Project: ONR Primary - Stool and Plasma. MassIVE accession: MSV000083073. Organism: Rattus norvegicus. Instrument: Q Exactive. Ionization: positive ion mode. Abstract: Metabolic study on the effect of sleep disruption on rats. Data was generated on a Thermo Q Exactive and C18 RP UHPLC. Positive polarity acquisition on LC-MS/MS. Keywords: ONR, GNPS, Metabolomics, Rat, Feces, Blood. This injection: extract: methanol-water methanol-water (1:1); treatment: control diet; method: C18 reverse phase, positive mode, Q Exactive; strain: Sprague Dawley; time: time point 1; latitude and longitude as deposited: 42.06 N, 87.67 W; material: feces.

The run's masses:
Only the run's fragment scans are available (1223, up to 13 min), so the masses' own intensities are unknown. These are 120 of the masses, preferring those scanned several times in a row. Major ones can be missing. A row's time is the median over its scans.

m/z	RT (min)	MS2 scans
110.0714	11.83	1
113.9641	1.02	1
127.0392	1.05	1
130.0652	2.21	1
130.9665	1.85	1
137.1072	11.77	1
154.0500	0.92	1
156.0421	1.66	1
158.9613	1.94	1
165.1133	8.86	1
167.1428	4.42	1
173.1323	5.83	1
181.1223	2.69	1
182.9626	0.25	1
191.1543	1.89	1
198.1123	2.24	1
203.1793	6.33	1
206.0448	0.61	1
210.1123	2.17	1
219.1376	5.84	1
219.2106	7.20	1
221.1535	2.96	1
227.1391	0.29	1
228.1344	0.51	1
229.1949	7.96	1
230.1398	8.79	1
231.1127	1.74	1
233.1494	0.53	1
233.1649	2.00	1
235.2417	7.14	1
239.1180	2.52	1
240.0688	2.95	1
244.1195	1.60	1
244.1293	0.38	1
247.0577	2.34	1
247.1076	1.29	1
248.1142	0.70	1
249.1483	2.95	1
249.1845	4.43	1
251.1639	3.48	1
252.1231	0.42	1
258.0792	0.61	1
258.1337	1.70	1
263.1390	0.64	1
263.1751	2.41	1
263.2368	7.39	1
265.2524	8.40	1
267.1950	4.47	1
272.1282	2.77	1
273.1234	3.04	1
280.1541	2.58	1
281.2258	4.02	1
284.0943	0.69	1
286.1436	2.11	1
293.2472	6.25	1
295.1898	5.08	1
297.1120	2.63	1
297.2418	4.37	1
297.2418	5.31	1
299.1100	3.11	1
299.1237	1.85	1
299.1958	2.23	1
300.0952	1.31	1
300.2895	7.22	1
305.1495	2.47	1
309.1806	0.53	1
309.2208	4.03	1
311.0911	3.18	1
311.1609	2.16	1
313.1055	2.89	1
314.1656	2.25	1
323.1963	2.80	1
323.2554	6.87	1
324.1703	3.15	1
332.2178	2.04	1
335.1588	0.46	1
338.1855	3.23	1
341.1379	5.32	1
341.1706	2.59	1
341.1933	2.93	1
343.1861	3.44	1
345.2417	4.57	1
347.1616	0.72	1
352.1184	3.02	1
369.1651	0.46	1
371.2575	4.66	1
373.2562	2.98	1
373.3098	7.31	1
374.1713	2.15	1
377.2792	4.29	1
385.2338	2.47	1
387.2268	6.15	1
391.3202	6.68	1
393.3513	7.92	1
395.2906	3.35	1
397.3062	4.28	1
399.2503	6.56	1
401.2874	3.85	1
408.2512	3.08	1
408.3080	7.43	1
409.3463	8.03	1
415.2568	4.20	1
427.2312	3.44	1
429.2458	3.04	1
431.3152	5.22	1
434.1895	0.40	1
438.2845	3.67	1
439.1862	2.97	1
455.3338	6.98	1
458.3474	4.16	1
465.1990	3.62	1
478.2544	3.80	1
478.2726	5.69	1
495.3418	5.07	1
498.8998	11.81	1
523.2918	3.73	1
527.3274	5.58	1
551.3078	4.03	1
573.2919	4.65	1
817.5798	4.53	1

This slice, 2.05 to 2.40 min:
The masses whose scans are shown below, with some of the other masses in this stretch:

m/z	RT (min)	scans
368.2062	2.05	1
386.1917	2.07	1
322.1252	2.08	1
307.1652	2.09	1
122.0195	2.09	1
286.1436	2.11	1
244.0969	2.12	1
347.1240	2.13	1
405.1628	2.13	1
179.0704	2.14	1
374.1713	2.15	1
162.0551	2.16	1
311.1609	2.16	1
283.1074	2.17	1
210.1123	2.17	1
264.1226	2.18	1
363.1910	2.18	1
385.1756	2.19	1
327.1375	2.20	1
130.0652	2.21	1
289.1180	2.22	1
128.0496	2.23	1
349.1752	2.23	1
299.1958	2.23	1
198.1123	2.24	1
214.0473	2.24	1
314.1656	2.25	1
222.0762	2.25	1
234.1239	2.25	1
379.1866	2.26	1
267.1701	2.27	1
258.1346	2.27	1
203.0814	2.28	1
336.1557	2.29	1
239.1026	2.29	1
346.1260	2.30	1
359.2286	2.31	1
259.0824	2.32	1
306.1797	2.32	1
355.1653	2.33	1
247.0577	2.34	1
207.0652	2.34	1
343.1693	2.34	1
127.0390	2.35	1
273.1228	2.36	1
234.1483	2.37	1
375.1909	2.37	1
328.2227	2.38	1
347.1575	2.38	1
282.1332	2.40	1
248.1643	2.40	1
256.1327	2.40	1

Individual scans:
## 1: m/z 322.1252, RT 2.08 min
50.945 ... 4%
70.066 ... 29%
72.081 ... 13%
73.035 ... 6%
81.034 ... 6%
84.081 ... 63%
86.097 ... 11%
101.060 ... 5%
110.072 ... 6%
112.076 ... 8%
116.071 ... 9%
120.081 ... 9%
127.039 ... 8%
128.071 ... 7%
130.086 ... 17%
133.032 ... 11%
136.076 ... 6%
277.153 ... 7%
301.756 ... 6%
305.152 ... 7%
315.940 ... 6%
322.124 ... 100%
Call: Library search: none. Formula: undetermined. Fragments with one fitting formula: 136.076 C8H10NO+, 130.086 C6H12NO2+, 127.039 C6H7O3+, 120.081 C8H10N+, 116.071 C5H10NO2+, 101.060 C5H9O2+, 86.097 C5H12N+, 84.081 C5H10N+, 72.081 C4H10N+, 70.066 C4H8N+. Commonly read as 120.081 (phenylalanine immonium), 86.097 (leucine or isoleucine immonium), 84.081 (lysine or pipecolate immonium), though other structures fit.

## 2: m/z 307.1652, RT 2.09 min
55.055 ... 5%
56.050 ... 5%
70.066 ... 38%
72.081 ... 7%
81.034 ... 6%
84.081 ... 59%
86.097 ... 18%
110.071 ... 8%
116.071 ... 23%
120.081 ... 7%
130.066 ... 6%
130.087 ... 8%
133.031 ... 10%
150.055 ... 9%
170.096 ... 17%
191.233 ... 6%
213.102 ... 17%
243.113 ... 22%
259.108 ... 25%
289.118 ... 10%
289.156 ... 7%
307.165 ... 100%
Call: Tentative composition C16H23N2O4+. Confidence 0.54.
Assigned peaks:
- 307.165 C16H23N2O4+ precursor
- 259.108 C14H15N2O3+
- 243.113 C14H15N2O2+
- 213.102 C13H13N2O+
- 170.096 C12H12N+
- 150.055 C8H8NO2+
- 130.087 C6H12NO2+
- 130.066 C9H8N+
- 120.081 C8H10N+
- 116.071 C5H10NO2+
- 86.097 C5H12N+
- 84.081 C5H10N+
- 81.034 C5H5O+
- 72.081 C4H10N+
- 70.066 C4H8N+
- 56.050 C3H6N+
- 55.055 C4H7+

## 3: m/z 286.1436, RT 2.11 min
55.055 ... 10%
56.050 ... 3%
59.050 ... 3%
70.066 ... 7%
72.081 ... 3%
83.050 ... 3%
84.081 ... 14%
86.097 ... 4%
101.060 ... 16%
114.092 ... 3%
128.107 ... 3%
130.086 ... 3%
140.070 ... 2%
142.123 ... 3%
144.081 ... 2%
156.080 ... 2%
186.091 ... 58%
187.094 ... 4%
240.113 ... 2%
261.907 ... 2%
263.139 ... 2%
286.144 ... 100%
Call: Ion formula C17H20NO3+; adduct and structure open. Confidence 1.00.
Assigned peaks:
- 286.144 C17H20NO3+ precursor
- 186.091 C12H12NO+
- 140.070 C7H10NO2+
- 130.086 C6H12NO2+
- 128.107 C7H14NO+
- 114.092 C6H12NO+
- 101.060 C5H9O2+
- 86.097 C5H12N+
- 84.081 C5H10N+
- 83.050 C5H7O+
- 72.081 C4H10N+
- 70.066 C4H8N+
- 59.050 C3H7O+
- 56.050 C3H6N+
- 55.055 C4H7+

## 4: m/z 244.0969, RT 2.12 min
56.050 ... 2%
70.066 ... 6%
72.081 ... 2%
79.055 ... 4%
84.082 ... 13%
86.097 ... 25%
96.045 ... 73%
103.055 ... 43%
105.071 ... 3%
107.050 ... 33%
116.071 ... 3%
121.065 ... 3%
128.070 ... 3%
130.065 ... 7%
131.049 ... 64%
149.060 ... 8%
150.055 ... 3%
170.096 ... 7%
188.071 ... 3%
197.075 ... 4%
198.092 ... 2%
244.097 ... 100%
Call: Ion formula C14H14NO3+; adduct and structure open. Confidence 0.94.
Assigned peaks:
- 244.097 C14H14NO3+ precursor
- 188.071 C11H10NO2+ loss of C3H4O
- 170.096 C12H12N+ loss of C2H2O3
- 149.060 C9H9O2+ loss of C5H5NO
- 131.049 C9H7O+
- 130.065 C9H8N+
- 121.065 C8H9O+
- 107.050 C7H7O+
- 103.055 C8H7+
- 96.045 C5H6NO+
- 79.055 C6H7+
- 70.066 C4H8N+

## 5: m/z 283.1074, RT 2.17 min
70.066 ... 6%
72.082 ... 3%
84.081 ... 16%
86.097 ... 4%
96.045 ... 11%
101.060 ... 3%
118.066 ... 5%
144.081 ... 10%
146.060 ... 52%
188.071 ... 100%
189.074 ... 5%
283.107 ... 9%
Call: Ion formula C16H15N2O3+; adduct and structure open. Confidence 0.94.
Assigned peaks:
- 283.107 C16H15N2O3+ precursor
- 188.071 C11H10NO2+ loss of C5H5NO
- 146.060 C9H8NO+
- 144.081 C10H10N+
- 118.066 C8H8N+
- 96.045 C5H6NO+
- 70.066 C4H8N+
Possible structures for C16H15N2O3 [M]+ (probability):
- O=C(O)C(Cc1c[nH]c2ccccc12)[n+]1cccc(O)c1 (in silico) (0.23)
- other (0.77)

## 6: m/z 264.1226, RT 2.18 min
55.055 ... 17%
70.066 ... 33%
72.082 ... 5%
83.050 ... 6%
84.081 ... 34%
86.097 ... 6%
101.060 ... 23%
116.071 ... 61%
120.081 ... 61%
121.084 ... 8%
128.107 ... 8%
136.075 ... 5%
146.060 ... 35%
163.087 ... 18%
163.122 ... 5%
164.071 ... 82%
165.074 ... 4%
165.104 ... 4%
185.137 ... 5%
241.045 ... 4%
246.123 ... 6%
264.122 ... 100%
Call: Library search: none. Formula candidates: C14H18NO4+ 0.82. If C14H18NO4+: peaks explained: 164.071 C9H10NO2+, 146.060 C9H8NO+, 136.075 C8H10NO+, 128.107 C7H14NO+, 120.081 C8H10N+, 116.071 C5H10NO2+, 101.060 C5H9O2+, 86.097 C5H12N+, 84.081 C5H10N+, 83.050 C5H7O+, 72.082 C4H10N+, 70.066 C4H8N+, 55.055 C4H7+.

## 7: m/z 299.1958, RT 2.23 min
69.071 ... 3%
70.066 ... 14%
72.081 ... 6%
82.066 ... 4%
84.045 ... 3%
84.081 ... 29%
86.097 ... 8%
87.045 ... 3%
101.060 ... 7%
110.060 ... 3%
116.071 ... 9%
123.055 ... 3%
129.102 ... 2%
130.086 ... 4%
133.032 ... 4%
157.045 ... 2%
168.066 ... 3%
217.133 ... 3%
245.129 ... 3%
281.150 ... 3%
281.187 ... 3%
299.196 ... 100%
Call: Tentative composition C15H27N2O4+. Confidence 0.68.
Assigned peaks:
- 299.196 C15H27N2O4+ precursor
- 281.187 C15H25N2O3+ loss of H2O
- 217.133 C13H17N2O+
- 168.066 C8H10NO3+
- 130.086 C6H12NO2+
- 129.102 C6H13N2O+
- 123.055 C6H7N2O+
- 116.071 C5H10NO2+
- 110.060 C6H8NO+
- 101.060 C5H9O2+
- 87.045 C4H7O2+
- 86.097 C5H12N+
- 84.081 C5H10N+
- 84.045 C4H6NO+
- 82.066 C5H8N+
- 72.081 C4H10N+
- 70.066 C4H8N+
- 69.071 C5H9+

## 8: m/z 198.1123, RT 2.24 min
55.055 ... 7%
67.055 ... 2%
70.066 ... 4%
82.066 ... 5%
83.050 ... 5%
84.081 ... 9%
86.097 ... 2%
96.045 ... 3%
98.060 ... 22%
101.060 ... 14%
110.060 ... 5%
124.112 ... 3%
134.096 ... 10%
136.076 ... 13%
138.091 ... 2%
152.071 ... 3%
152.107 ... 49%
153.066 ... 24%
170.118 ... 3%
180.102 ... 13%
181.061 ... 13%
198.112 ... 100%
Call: Ion formula C10H16NO3+; adduct and structure open. Confidence 0.98.
Assigned peaks:
- 198.112 C10H16NO3+ precursor
- 180.102 C10H14NO2+ loss of H2O
- 170.118 C9H16NO2+ loss of CO
- 152.107 C9H14NO+ loss of CH2O2
- 152.071 C8H10NO2+ loss of C2H6O
- 138.091 C8H12NO+ loss of C2H4O2
- 136.076 C8H10NO+ loss of C2H6O2
- 134.096 C9H12N+ loss of CH2O2 + H2O
- 124.112 C8H14N+ loss of C2H2O3
- 110.060 C6H8NO+ loss of C4H8O2
- 101.060 C5H9O2+ loss of C5H7NO
- 98.060 C5H8NO+
- 96.045 C5H6NO+
- 84.081 C5H10N+
- 83.050 C5H7O+
- 82.066 C5H8N+
- 70.066 C4H8N+
- 67.055 C5H7+
- 55.055 C4H7+

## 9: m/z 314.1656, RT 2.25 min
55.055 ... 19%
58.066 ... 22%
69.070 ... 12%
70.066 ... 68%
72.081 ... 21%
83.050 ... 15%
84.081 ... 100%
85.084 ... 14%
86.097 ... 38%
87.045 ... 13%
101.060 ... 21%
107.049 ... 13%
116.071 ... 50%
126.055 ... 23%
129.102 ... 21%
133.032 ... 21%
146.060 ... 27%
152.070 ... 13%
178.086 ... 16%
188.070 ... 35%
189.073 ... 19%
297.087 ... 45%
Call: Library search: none. Formula: undetermined. Fragments with one fitting formula: 129.102 C6H13N2O+, 107.049 C7H7O+, 101.060 C5H9O2+, 87.045 C4H7O2+, 86.097 C5H12N+, 84.081 C5H10N+, 83.050 C5H7O+, 72.081 C4H10N+, 70.066 C4H8N+, 69.070 C5H9+, 58.066 C3H8N+, 55.055 C4H7+. Commonly read as 86.097 (leucine or isoleucine immonium), 84.081 (lysine or pipecolate immonium), 70.066 (proline immonium), though other structures fit.

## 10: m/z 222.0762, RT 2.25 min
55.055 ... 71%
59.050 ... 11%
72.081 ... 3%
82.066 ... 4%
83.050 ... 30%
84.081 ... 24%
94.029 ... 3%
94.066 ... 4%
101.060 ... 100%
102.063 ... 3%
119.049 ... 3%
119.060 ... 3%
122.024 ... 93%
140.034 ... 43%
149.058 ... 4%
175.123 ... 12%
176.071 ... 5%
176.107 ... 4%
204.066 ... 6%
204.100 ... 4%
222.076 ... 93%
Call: Tentative composition C11H12NO4+. This ion alone may not settle the call. Confidence 0.90.
Assigned peaks:
- 222.076 C11H12NO4+ precursor
- 204.066 C11H10NO3+ loss of H2O
- 176.071 C10H10NO2+ loss of CH2O2
- 140.034 C6H6NO3+ loss of C5H6O
- 122.024 C6H4NO2+
- 101.060 C5H9O2+
- 83.050 C5H7O+
- 82.066 C5H8N+
- 59.050 C3H7O+
- 55.055 C4H7+

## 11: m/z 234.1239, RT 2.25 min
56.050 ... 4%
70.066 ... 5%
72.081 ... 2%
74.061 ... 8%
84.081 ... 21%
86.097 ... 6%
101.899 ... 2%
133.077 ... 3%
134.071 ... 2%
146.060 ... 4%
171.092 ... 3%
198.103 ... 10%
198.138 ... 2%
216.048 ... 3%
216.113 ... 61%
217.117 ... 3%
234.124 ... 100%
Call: Tentative composition C12H16N3O2+. Confidence 0.82.
Assigned peaks:
- 234.124 C12H16N3O2+ precursor
- 216.113 C12H14N3O+ loss of H2O
- 198.103 C12H12N3+ loss of 2 H2O
- 171.092 C11H11N2+ loss of CH5NO2
- 146.060 C9H8NO+ loss of C3H8N2O
- 133.077 C8H9N2+
- 86.097 C5H12N+
- 84.081 C5H10N+
- 74.061 C3H8NO+
- 70.066 C4H8N+
- 56.050 C3H6N+

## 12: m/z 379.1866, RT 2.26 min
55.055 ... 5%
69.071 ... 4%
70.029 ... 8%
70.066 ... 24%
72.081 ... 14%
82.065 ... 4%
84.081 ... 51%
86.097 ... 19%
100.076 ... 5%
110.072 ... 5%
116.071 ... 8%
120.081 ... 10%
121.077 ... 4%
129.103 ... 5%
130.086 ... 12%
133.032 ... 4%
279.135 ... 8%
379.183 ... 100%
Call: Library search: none. Formula candidates: C19H27N2O6+ 0.41. Fragments with one fitting formula: 130.086 C6H12NO2+, 129.103 C6H13N2O+, 121.077 C7H9N2+, 120.081 C8H10N+, 116.071 C5H10NO2+, 100.076 C5H10NO+, 86.097 C5H12N+, 84.081 C5H10N+, 82.065 C5H8N+, 72.081 C4H10N+, 70.066 C4H8N+, 70.029 C3H4NO+, 69.071 C5H9+, 55.055 C4H7+. Commonly read as 120.081 (phenylalanine immonium), 86.097 (leucine or isoleucine immonium), 84.081 (lysine or pipecolate immonium), though other structures fit.

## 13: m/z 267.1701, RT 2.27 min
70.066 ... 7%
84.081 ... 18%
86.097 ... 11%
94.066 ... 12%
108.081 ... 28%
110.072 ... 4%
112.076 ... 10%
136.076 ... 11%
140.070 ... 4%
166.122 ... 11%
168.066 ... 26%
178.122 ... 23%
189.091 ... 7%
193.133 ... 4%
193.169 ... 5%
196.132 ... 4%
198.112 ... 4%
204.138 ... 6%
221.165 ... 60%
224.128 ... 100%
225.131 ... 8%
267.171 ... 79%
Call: Tentative composition C14H23N2O3+. Confidence 0.54.
Assigned peaks:
- 267.171 C14H23N2O3+ precursor
- 224.128 C12H18NO3+ loss of C2H5N
- 221.165 C13H21N2O+ loss of CH2O2
- 193.133 C11H17N2O+ loss of C3H6O2
- 189.091 C12H13O2+
- 178.122 C11H16NO+ loss of C3H7NO2
- 168.066 C8H10NO3+ loss of C6H13N
- 166.122 C10H16NO+
- 140.070 C7H10NO2+
- 136.076 C8H10NO+
- 112.076 C6H10NO+
- 108.081 C7H10N+
- 94.066 C6H8N+
- 86.097 C5H12N+
- 84.081 C5H10N+
- 70.066 C4H8N+

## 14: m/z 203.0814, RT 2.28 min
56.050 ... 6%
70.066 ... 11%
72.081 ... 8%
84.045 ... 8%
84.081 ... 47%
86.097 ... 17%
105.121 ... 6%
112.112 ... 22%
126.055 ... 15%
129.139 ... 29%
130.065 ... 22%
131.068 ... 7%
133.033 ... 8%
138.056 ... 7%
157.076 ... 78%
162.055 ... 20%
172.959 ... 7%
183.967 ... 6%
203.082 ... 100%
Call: Ion formula C11H11N2O2+; adduct and structure open. Confidence 0.99.
Assigned peaks:
- 203.082 C11H11N2O2+ precursor
- 162.055 C9H8NO2+ loss of C2H3N
- 157.076 C10H9N2+ loss of CH2O2
- 138.056 C7H8NO2+ loss of C4H3N
- 130.065 C9H8N+ loss of C2H3NO2
- 126.055 C6H8NO2+ loss of C5H3N
- 84.045 C4H6NO+
- 56.050 C3H6N+

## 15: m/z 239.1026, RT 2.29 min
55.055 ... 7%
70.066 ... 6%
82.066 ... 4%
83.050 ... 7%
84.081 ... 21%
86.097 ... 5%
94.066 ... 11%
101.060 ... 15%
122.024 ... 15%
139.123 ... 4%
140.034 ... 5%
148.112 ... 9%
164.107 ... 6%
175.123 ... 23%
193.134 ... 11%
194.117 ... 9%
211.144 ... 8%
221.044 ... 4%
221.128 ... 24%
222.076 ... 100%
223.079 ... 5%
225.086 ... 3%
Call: Ion formula C11H15N2O4+; adduct and structure open. Confidence 0.97.
Assigned peaks:
- 222.076 C11H12NO4+ loss of NH3
- 164.107 C10H14NO+ loss of CHNO3
- 148.112 C10H14N+ loss of CHNO4
- 140.034 C6H6NO3+ loss of C5H9NO
- 139.123 C8H15N2+ loss of C3O4
- 122.024 C6H4NO2+
- 101.060 C5H9O2+
- 94.066 C6H8N+
- 86.097 C5H12N+
- 84.081 C5H10N+
- 83.050 C5H7O+
- 70.066 C4H8N+
- 55.055 C4H7+

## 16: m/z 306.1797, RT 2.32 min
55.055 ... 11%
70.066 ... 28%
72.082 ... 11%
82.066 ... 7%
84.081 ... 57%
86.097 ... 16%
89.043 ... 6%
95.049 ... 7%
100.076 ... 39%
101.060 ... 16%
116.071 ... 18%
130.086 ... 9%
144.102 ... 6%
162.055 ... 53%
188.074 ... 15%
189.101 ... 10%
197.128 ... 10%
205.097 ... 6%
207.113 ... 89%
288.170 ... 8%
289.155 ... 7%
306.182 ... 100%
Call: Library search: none. Formula candidates: C16H24N3O3+ 0.88. The first would be C16H23N3O3 as [M+H]+. If C16H24N3O3+: fragments: 289.155 C16H21N2O3+, 288.170 C16H22N3O2+, 207.113 C11H15N2O2+, 205.097 C11H13N2O2+, 197.128 C10H17N2O2+, 162.055 C9H8NO2+, 144.102 C7H14NO2+, 130.086 C6H12NO2+, 116.071 C5H10NO2+, 101.060 C5H9O2+, 100.076 C5H10NO+, 95.049 C6H7O+, 86.097 C5H12N+, 84.081 C5H10N+, 82.066 C5H8N+, 72.082 C4H10N+, 70.066 C4H8N+, 55.055 C4H7+.

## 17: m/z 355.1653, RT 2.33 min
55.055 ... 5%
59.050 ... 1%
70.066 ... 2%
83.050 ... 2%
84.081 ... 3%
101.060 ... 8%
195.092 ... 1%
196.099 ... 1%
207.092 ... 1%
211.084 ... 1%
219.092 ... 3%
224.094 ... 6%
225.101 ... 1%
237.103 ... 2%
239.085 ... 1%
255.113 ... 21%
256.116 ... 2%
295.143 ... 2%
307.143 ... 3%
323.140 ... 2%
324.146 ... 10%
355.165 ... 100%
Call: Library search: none. Formula candidates: C20H23N2O4+ 0.73. The first would be C20H22N2O4 as [M+H]+. If C20H23N2O4+: assigned ions: 323.140 C19H19N2O3+, 255.113 C15H15N2O2+, 239.085 C19H11+, 237.103 C15H13N2O+, 219.092 C15H11N2+, 207.092 C14H11N2+, 195.092 C13H11N2+, 101.060 C5H9O2+, 84.081 C5H10N+, 83.050 C5H7O+, 70.066 C4H8N+, 59.050 C3H7O+, 55.055 C4H7+.

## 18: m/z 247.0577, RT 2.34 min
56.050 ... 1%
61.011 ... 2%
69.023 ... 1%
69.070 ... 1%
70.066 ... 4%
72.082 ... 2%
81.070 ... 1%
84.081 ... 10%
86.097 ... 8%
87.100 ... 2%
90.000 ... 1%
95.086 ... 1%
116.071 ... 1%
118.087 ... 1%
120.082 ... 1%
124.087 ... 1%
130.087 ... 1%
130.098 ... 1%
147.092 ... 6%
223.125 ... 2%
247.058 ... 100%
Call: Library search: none. Formula: undetermined. Fragments with one fitting formula: 130.098 C5H12N3O+, 124.087 C6H10N3+, 118.087 C5H12NO2+, 116.071 C5H10NO2+, 95.086 C7H11+, 86.097 C5H12N+, 84.081 C5H10N+, 81.070 C6H9+, 69.070 C5H9+, 56.050 C3H6N+. Commonly read as 86.097 (leucine or isoleucine immonium), 84.081 (lysine or pipecolate immonium), though other structures fit.

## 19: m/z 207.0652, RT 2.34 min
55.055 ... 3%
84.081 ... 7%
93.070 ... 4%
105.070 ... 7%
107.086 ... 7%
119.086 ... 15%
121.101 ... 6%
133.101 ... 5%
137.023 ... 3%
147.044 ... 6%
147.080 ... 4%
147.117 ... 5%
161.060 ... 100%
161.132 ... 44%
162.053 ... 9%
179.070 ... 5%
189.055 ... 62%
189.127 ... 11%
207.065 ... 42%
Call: Likely formula C11H10O4 ([M+H]+, ion C11H11O4+). Confidence 0.77.
Assigned peaks:
- 207.065 C11H11O4+ precursor
- 189.055 C11H9O3+ loss of H2O
- 179.070 C10H11O3+ loss of CO
- 161.060 C10H9O2+ loss of CH2O2
- 147.044 C9H7O2+ loss of C2H4O2
- 119.086 C9H11+ loss of C2O4
- 107.086 C8H11+ loss of C3O4
- 105.070 C8H9+

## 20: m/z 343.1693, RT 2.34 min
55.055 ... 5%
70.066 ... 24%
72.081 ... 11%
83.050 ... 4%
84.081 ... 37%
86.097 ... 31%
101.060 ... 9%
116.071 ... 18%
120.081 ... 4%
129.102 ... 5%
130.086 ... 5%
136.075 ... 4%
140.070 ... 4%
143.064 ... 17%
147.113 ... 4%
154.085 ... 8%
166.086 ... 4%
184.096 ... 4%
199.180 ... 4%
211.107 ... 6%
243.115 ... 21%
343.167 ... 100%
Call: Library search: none. Formula: undetermined. Fragments with one fitting formula: 147.113 C6H15N2O2+, 120.081 C8H10N+, 116.071 C5H10NO2+, 101.060 C5H9O2+, 86.097 C5H12N+, 84.081 C5H10N+, 83.050 C5H7O+, 72.081 C4H10N+, 70.066 C4H8N+, 55.055 C4H7+. Commonly read as 86.097 (leucine or isoleucine immonium), 84.081 (lysine or pipecolate immonium), 70.066 (proline immonium), though other structures fit.

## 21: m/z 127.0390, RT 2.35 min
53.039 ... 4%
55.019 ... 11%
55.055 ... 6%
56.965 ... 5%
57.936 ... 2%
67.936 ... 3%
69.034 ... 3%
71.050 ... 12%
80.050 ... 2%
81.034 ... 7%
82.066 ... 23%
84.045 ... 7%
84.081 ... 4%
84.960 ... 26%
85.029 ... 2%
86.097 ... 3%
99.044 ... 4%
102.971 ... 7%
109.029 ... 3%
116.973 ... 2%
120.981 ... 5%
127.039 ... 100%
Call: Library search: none. Formula: undetermined. Neutral losses: H2O to 109.029, CO to 99.044, CH2O2 to 81.034, C2H2O3 to 53.039. Fragments with one fitting formula: 109.029 C6H5O2+, 99.044 C5H7O2+, 85.029 C4H5O2+, 81.034 C5H5O+, 71.050 C4H7O+, 69.034 C4H5O+, 55.055 C4H7+, 55.019 C3H3O+, 53.039 C4H5+.

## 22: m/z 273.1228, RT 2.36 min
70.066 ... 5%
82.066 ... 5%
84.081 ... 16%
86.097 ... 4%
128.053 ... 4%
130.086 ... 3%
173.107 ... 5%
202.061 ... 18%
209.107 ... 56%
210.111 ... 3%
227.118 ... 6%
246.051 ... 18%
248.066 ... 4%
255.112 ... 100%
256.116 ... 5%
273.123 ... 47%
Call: Ion formula C15H17N2O3+; adduct and structure open. Confidence 0.97.
Assigned peaks:
- 273.123 C15H17N2O3+ precursor
- 255.112 C15H15N2O2+ loss of H2O
- 227.118 C14H15N2O+ loss of CH2O2
- 209.107 C14H13N2+ loss of CH2O2 + H2O
- 173.107 C11H13N2+
- 84.081 C5H10N+
- 82.066 C5H8N+
- 70.066 C4H8N+

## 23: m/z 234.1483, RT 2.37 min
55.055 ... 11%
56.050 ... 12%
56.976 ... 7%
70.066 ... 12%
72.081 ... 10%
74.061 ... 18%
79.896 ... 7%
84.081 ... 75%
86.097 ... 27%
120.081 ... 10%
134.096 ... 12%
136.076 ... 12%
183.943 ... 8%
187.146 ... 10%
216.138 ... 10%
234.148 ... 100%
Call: Ion formula C14H20NO2+; adduct and structure open. Confidence 1.00.
Assigned peaks:
- 234.148 C14H20NO2+ precursor
- 216.138 C14H18NO+ loss of H2O
- 136.076 C8H10NO+ loss of C6H10O
- 134.096 C9H12N+
- 120.081 C8H10N+
- 86.097 C5H12N+
- 84.081 C5H10N+
- 74.061 C3H8NO+
- 72.081 C4H10N+
- 70.066 C4H8N+
- 56.050 C3H6N+
- 55.055 C4H7+

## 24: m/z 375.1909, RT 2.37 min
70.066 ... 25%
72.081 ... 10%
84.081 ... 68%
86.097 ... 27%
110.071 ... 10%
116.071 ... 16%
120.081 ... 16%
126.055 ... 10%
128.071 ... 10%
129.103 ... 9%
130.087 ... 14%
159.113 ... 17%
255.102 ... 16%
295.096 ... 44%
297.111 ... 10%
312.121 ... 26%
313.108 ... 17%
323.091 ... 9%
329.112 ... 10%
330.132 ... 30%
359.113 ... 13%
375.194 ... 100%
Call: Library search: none. Formula: undetermined. Fragments with one fitting formula: 130.087 C6H12NO2+, 129.103 C6H13N2O+, 128.071 C6H10NO2+, 120.081 C8H10N+, 116.071 C5H10NO2+, 110.071 C5H8N3+, 86.097 C5H12N+, 84.081 C5H10N+, 72.081 C4H10N+, 70.066 C4H8N+. Commonly read as 120.081 (phenylalanine immonium), 110.071 (histidine immonium), 86.097 (leucine or isoleucine immonium), though other structures fit.

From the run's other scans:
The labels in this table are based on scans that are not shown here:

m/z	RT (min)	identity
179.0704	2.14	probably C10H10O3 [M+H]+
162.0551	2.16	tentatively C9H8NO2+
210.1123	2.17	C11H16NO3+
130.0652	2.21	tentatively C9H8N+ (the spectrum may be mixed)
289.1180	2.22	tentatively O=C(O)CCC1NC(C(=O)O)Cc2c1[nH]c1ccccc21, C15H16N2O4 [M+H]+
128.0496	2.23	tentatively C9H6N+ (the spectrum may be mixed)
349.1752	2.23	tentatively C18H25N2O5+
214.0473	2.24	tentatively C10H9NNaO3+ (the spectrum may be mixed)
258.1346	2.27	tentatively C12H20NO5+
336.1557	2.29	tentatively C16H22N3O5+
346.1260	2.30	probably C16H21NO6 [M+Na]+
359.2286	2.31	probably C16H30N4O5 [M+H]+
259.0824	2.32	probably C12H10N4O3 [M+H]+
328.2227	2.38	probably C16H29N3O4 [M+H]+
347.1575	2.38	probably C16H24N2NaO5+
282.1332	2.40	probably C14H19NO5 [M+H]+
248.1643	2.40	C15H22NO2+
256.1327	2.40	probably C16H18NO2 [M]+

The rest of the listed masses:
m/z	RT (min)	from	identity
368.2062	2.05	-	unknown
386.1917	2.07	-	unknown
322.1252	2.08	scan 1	unknown
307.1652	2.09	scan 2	tentatively C16H23N2O4+
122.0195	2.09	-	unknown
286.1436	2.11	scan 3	C17H20NO3+
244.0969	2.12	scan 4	C14H14NO3+
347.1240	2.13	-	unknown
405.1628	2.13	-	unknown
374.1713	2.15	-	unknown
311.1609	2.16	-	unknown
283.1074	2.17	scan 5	C16H15N2O3+
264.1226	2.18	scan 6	unknown
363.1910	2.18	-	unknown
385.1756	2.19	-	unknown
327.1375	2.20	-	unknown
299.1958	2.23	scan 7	tentatively C15H27N2O4+
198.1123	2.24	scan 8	C10H16NO3+
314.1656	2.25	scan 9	unknown
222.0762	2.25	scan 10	tentatively C11H12NO4+
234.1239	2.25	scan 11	tentatively C12H16N3O2+
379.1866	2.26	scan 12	unknown
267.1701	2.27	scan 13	tentatively C14H23N2O3+
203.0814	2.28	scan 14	C11H11N2O2+
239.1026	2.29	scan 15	C11H15N2O4+
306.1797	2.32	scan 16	unknown
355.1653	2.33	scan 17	unknown
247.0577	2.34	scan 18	unknown
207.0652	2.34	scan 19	probably C11H10O4 [M+H]+
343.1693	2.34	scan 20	unknown
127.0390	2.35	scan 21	unknown
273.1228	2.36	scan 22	C15H17N2O3+
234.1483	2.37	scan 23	C14H20NO2+
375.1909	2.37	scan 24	unknown